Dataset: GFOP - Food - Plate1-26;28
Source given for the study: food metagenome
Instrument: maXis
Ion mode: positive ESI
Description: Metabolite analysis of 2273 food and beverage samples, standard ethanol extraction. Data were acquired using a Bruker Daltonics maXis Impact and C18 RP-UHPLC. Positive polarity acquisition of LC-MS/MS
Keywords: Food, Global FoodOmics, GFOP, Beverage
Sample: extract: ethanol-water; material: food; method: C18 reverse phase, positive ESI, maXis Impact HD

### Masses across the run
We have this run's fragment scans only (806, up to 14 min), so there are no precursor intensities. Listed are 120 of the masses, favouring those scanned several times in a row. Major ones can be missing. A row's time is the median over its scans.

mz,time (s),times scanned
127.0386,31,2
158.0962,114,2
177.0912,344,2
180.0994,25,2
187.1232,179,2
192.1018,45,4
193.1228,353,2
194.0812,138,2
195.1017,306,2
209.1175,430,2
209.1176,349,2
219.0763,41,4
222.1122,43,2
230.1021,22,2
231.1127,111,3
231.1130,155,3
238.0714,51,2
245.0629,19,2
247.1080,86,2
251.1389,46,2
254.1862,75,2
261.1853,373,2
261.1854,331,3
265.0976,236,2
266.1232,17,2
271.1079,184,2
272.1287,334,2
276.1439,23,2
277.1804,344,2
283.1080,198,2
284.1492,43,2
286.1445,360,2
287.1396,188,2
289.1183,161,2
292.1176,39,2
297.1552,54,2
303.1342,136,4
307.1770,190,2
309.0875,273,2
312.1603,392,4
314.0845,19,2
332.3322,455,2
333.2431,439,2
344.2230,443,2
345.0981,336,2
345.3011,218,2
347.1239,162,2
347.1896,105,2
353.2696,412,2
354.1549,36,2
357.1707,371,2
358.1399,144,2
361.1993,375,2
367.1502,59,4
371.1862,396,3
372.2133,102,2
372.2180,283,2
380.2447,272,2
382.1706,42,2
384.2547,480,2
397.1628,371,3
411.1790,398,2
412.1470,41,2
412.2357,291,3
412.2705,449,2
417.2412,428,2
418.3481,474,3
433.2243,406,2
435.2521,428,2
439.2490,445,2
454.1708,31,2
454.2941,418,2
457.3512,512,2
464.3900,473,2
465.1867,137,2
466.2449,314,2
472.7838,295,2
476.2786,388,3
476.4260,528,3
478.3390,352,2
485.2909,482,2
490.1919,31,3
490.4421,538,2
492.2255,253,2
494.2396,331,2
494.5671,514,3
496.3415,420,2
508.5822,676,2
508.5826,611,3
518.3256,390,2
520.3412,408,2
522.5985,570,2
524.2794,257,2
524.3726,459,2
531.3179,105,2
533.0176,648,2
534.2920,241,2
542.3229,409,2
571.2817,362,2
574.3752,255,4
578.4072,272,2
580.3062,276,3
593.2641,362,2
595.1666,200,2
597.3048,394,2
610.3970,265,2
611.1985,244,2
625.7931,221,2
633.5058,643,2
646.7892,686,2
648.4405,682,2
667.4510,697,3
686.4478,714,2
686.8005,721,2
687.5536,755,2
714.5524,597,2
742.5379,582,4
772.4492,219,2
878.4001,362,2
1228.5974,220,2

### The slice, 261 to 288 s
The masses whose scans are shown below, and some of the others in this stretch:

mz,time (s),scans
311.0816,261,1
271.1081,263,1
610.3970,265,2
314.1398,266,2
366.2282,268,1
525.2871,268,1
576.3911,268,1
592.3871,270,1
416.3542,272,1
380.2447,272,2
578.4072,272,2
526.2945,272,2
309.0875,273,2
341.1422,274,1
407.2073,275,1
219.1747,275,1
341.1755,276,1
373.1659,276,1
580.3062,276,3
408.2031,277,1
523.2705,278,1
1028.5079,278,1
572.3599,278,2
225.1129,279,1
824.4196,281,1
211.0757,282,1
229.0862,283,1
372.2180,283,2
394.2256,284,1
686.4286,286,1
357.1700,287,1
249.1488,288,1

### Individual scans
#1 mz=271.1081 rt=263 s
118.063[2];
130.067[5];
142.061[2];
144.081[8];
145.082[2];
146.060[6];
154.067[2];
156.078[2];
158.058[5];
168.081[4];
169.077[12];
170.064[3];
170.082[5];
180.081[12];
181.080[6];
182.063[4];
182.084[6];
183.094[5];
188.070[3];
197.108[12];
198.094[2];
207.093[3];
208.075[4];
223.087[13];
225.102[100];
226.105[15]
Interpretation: Likely formula C15H14N2O3 ([M+H]+, ion C15H15N2O3+).
Structure candidates for C15H14N2O3 [M+H]+, most likely first: Cuscutamine, O=C(O)C1Cc2c([nH]c3ccccc23)C2CCC(=O)N12, p=0.33; O=C(O)C1c2[nH]c3ccccc3c2C2CCCN1C2=O, p=0.06; none of these, p=0.61
Peaks: 225.102 C14H13N2O+ (CH2O2 lost); 223.087 C14H11N2O+ (CH4O2 lost); 197.108 C13H13N2+ (C2H2O3 lost); 180.081 C13H10N+ (C2H5NO3 lost); 146.060 C9H8NO+ (C6H7NO2 lost); 144.081 C10H10N+ (C5H5NO3 lost)

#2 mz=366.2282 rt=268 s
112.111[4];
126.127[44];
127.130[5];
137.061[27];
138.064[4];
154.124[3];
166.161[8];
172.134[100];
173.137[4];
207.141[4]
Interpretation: Best ion formula, uncertain: C20H32NO5+.
Structure candidates for C20H31NO5 [M+H]+, most likely first: COc1ccc(C2CC(NC(C)=O)CC(CC(C)C)O2)c(OC)c1OC, p=0.11; COc1cc(CNC(=O)CCCCCCCCCCC(=O)O)ccc1O, p=0.06; none of these, p=0.83
Peaks: 172.134 C9H18NO2+ (C11H14O3 lost); 137.061 C8H9O2+; 126.127 C8H16N+

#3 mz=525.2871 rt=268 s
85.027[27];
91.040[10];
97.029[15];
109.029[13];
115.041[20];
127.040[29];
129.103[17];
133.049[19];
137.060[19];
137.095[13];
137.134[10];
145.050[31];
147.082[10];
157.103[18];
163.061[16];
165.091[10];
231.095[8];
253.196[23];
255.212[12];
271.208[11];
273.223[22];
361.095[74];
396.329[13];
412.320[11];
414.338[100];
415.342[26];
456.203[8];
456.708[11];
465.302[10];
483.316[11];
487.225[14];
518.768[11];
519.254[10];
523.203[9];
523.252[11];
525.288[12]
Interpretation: Small ions: 129.103 C6H13N2O+, 109.029 C6H5O2+.

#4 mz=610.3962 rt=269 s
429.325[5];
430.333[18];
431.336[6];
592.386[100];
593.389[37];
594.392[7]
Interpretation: Likely formula C33H55NO9 ([M+H]+, ion C33H56NO9+). Likely class: Steroids and steroid derivatives.
Peaks: 592.386 C33H54NO8+ (H2O lost); 430.333 C27H44NO3+ (C6H12O6 lost)

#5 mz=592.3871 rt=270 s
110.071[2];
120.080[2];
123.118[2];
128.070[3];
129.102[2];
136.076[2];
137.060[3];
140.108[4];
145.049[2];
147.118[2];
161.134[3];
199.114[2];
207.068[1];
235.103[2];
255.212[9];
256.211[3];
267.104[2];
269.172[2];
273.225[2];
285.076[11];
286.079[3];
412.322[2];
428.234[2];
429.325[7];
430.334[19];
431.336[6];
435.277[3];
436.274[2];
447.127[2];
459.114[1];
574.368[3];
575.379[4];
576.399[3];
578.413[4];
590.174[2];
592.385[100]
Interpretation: Likely formula C33H53NO8 ([M+H]+, ion C33H54NO8+). Likely class: Steroids and steroid derivatives. A better scan would help confirm this.
Structure candidates for C33H53NO8 [M+H]+, most likely first: CC1CNC2(OC3CC4C5CCC6CC(OC7OC(CO)C(O)C(O)C7O)CCC6(C)C5CCC4(C)C3C2C)C(=O)C1 (in silico), p=0.09; CC1CN=C(C(C)C2CCC3C4CC(O)C5CC(OC6OC(CO)C(O)C(O)C6O)CCC5(C)C4CCC23C)CC1=O (in silico), p=0.03; none of these, p=0.88
Peaks: 592.385 precursor; 575.379 C33H53NO7+•; 429.325 C27H43NO3+•; 412.322 C27H42NO2+ (C6H12O6 lost); 285.076 C16H13O5+; 255.212 C19H27+; 147.118 C11H15+; 145.049 C6H9O4+; 140.108 C8H14NO+; 137.060 C8H9O2+; 136.076 C8H10NO+; 128.070 C6H10NO2+

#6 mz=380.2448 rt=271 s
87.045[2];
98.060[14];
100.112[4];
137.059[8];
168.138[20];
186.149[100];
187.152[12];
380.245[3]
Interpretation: Candidate ion formulas, none certain: C21H34NO5+, score 0.66. Assuming C21H34NO5+: fragment formulas: 186.149 C10H20NO2+, 168.138 C10H18NO+, 137.059 C8H9O2+, 98.060 C5H8NO+.

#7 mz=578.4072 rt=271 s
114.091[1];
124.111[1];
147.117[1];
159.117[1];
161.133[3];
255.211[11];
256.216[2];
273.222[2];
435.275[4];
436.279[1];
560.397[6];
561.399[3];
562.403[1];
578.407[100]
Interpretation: Composition C33H56NO7+; not identified further.
Peaks: 578.407 precursor; 560.397 C33H54NO6+ (H2O lost); 435.275 C25H39O6+ (C8H17NO lost); 273.222 C19H29O+; 255.211 C19H27+; 161.133 C12H17+; 159.117 C12H15+; 147.117 C11H15+; 124.111 C8H14N+; 114.091 C6H12NO+

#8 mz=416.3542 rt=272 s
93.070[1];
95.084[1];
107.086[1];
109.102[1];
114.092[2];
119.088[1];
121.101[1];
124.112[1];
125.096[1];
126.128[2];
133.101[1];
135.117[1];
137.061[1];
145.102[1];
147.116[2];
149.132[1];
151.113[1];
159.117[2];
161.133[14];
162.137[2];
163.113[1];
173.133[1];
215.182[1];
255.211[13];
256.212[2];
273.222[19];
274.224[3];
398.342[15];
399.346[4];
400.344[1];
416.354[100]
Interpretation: C27H45NO2, [M+H]+: Tomatidine or an isomer (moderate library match). CC1CCC2(NC1)OC1CC3C4CCC5CC(O)CCC5(C)C4CCC3(C)C1C2C.
Peaks: 416.354 precursor; 398.342 C27H44NO+ (H2O lost); 273.222 C19H29O+ (C8H17NO lost); 255.211 C19H27+ (C8H19NO2 lost); 161.133 C12H17+; 159.117 C12H15+; 147.116 C11H15+; 145.102 C11H13+; 135.117 C10H15+; 126.128 C8H16N+; 124.112 C8H14N+; 114.092 C6H12NO+; 107.086 C8H11+

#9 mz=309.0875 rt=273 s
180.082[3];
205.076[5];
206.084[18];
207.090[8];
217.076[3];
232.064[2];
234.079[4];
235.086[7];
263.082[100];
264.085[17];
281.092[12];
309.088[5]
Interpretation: [M+H]+ of C17H12N2O4, probably Flazin, O=C(O)c1cc2c([nH]c3ccccc32)c(-c2ccc(CO)o2)n1.
Structure candidates for C17H12N2O4 [M+H]+, most likely first: Flazin, O=C(O)c1cc2c([nH]c3ccccc32)c(-c2ccc(CO)o2)n1, p=0.81; none of these, p=0.19
Peaks: 309.088 precursor; 281.092 C16H13N2O3+ (CO lost); 263.082 C16H11N2O2+ (CH2O2 lost); 235.086 C15H11N2O+ (C2H2O3 lost); 206.084 C14H10N2+•; 205.076 C14H9N2+ (C3H4O4 lost)

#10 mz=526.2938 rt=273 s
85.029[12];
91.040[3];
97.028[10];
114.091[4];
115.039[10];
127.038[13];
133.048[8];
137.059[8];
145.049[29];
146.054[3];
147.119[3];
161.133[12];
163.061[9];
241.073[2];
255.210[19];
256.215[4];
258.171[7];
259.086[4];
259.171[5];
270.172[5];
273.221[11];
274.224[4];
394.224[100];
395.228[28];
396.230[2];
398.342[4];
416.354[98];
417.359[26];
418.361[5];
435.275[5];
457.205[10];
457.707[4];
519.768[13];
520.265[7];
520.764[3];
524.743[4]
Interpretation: Small ions: 161.133 C12H17+, 145.049 C6H9O4+, 115.039 C5H7O3+, 85.029 C4H5O2+.

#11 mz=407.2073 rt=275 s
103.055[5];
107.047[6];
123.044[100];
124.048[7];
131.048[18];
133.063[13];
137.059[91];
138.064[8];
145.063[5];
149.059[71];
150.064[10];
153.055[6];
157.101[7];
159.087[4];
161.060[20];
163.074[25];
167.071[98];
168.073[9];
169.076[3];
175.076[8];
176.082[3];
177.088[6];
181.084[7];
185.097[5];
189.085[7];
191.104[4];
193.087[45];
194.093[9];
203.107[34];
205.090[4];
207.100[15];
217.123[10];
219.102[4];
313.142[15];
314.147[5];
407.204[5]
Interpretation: Tentatively COc1cc(CCC(O)CC(O)CCc2cc(OC)c(O)c(OC)c2)ccc1O (C22H30O7, [M+H]+).
Structure candidates for C22H30O7 [M+H]+, most likely first: COc1cc(CCC(O)CC(O)CCc2cc(OC)c(O)c(OC)c2)ccc1O, p=0.62; none of these, p=0.38
Peaks: 407.204 precursor; 217.123 C14H17O2+ (C8H14O5 lost); 203.107 C13H15O2+; 193.087 C11H13O3+; 175.076 C11H11O2+; 167.071 C9H11O3+; 161.060 C10H9O2+; 157.101 C12H13+; 153.055 C8H9O3+; 149.059 C9H9O2+; 137.059 C8H9O2+; 131.048 C9H7O+; 123.044 C7H7O2+; 103.055 C8H7+

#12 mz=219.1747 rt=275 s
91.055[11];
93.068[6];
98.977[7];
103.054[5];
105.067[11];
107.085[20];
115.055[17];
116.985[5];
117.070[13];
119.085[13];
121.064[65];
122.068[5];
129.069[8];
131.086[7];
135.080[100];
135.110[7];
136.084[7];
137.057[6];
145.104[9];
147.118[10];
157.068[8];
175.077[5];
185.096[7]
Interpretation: Composition C15H23O+; not identified further.
Peaks: 135.080 C9H11O+ (C6H12 lost); 131.086 C10H11+ (C5H12O lost); 121.064 C8H9O+ (C7H14 lost); 119.085 C9H11+ (C6H12O lost); 117.070 C9H9+ (C6H14O lost); 115.055 C9H7+; 107.085 C8H11+ (C7H12O lost); 103.054 C8H7+ (C7H16O lost); 91.055 C7H7+ (C8H16O lost)

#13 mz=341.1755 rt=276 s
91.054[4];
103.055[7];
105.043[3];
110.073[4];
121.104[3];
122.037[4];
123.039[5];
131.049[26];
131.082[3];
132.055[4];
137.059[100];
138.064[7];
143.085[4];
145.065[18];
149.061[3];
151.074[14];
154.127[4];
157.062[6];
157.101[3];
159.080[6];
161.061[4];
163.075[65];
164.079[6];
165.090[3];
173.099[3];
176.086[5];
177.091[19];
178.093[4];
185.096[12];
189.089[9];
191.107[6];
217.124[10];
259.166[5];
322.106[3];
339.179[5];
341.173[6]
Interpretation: Composition C21H25O4+; not identified further.
Structure candidates, most likely first: COc1cc(CCC=CC(O)CCc2ccc(O)c(OC)c2)ccc1O as [M+H-H2O]+, p=0.13; Octahydrocurcumin, COc1cc(CCC(O)CC(O)CCc2ccc(O)c(OC)c2)ccc1O as [M+H-2H2O]+, p=0.08; COc1cc(C=CCCCC=Cc2ccc(O)c(OC)c2)ccc1O as [M+H]+, p=0.03; none of these, p=0.76
Peaks: 341.173 precursor; 191.107 C12H15O2+ (C9H10O2 lost); 185.096 C13H13O+ (C8H12O3 lost); 177.091 C11H13O2+ (C10H12O2 lost); 163.075 C10H11O2+ (C11H14O2 lost); 161.061 C10H9O2+ (C11H16O2 lost); 159.080 C11H11O+ (C10H14O3 lost); 151.074 C9H11O2+ (C12H14O2 lost); 145.065 C10H9O+ (C11H16O3 lost); 143.085 C11H11+ (C10H14O4 lost); 137.059 C8H9O2+; 131.049 C9H7O+; 103.055 C8H7+; 91.054 C7H7+

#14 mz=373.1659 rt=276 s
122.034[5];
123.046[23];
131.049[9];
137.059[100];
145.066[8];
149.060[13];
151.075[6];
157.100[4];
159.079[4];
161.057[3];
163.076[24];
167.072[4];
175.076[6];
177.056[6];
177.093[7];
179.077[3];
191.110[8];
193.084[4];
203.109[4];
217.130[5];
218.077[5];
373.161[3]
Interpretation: Best ion formula, uncertain: C21H25O6+. May be an in-source fragment.
Peaks: 373.161 precursor; 175.076 C11H11O2+ (C10H14O4 lost); 163.076 C10H11O2+; 151.075 C9H11O2+; 149.060 C9H9O2+; 137.059 C8H9O2+; 131.049 C9H7O+

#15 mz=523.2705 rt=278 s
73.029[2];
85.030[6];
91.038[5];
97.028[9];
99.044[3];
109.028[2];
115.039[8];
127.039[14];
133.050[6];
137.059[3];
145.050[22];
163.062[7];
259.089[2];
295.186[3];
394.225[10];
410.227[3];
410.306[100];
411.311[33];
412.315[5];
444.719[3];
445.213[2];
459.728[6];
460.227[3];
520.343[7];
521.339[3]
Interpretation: Small ions: 127.039 C6H7O3+, 115.039 C5H7O3+, 97.028 C5H5O2+.

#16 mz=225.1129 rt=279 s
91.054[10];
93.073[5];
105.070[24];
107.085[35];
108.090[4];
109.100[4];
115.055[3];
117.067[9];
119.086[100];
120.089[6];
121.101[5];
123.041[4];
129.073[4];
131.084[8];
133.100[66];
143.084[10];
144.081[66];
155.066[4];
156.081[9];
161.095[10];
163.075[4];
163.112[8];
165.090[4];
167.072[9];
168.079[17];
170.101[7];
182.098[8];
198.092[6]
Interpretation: Composition C12H17O4+; not identified further. A better scan would help confirm this.
Peaks: 165.090 C10H13O2+ (C2H4O2 lost); 163.112 C11H15O+ (CH2O3 lost); 163.075 C10H11O2+ (C2H6O2 lost); 133.100 C10H13+ (C2H4O4 lost); 121.101 C9H13+ (C3H4O4 lost); 119.086 C9H11+ (C3H6O4 lost); 107.085 C8H11+ (C4H6O4 lost); 105.070 C8H9+ (C4H8O4 lost); 91.054 C7H7+ (C5H10O4 lost)

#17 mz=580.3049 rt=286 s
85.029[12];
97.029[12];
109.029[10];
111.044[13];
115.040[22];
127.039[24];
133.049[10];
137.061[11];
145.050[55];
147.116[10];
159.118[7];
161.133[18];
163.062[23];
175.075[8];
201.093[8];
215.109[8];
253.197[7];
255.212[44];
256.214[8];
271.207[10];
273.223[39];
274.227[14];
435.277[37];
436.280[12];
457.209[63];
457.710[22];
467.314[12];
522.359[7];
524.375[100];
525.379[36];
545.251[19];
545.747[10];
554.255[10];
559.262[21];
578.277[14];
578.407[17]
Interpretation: Small ions: 161.133 C12H17+, 147.116 C11H15+, 127.039 C6H7O3+, 111.044 C6H7O2+, 109.029 C6H5O2+, 97.029 C5H5O2+, 85.029 C4H5O2+.

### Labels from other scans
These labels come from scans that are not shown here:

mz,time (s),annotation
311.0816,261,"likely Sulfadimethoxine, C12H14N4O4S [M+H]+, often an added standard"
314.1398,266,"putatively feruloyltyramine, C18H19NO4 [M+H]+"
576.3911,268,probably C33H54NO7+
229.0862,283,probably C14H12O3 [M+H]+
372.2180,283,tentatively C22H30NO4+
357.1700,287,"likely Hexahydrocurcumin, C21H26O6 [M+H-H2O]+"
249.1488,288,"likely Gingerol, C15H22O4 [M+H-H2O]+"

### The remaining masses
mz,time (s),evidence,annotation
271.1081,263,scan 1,probably C15H14N2O3 [M+H]+
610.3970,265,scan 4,probably C33H55NO9 [M+H]+
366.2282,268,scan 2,tentatively C20H32NO5+
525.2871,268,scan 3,unassigned
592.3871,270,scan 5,probably C33H53NO8 [M+H]+
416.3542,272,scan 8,"tentatively Tomatidine or an isomer, C27H45NO2 [M+H]+"
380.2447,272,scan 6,unassigned
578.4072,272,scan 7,C33H56NO7+
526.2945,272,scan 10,unassigned
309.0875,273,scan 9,"likely Flazin, C17H12N2O4 [M+H]+"
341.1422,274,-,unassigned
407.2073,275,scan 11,"tentatively COc1cc(CCC(O)CC(O)CCc2cc(OC)c(O)c(OC)c2)ccc1O, C22H30O7 [M+H]+"
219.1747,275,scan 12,C15H23O+
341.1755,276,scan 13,C21H25O4+
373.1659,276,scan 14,tentatively C21H25O6+
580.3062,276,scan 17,unassigned
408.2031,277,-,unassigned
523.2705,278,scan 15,unassigned
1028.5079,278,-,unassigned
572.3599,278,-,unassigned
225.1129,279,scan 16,probably C12H17O4+
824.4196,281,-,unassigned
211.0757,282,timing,probably [M+H-H2O]+ of the molecule that gives 229.0862 (C14H12O3)
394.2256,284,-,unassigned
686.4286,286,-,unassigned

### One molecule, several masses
- At 283 s, 2 masses probably come from one molecule, C14H12O3: 229.0862 [M+H]+ and 211.0757 [M+H-H2O]+.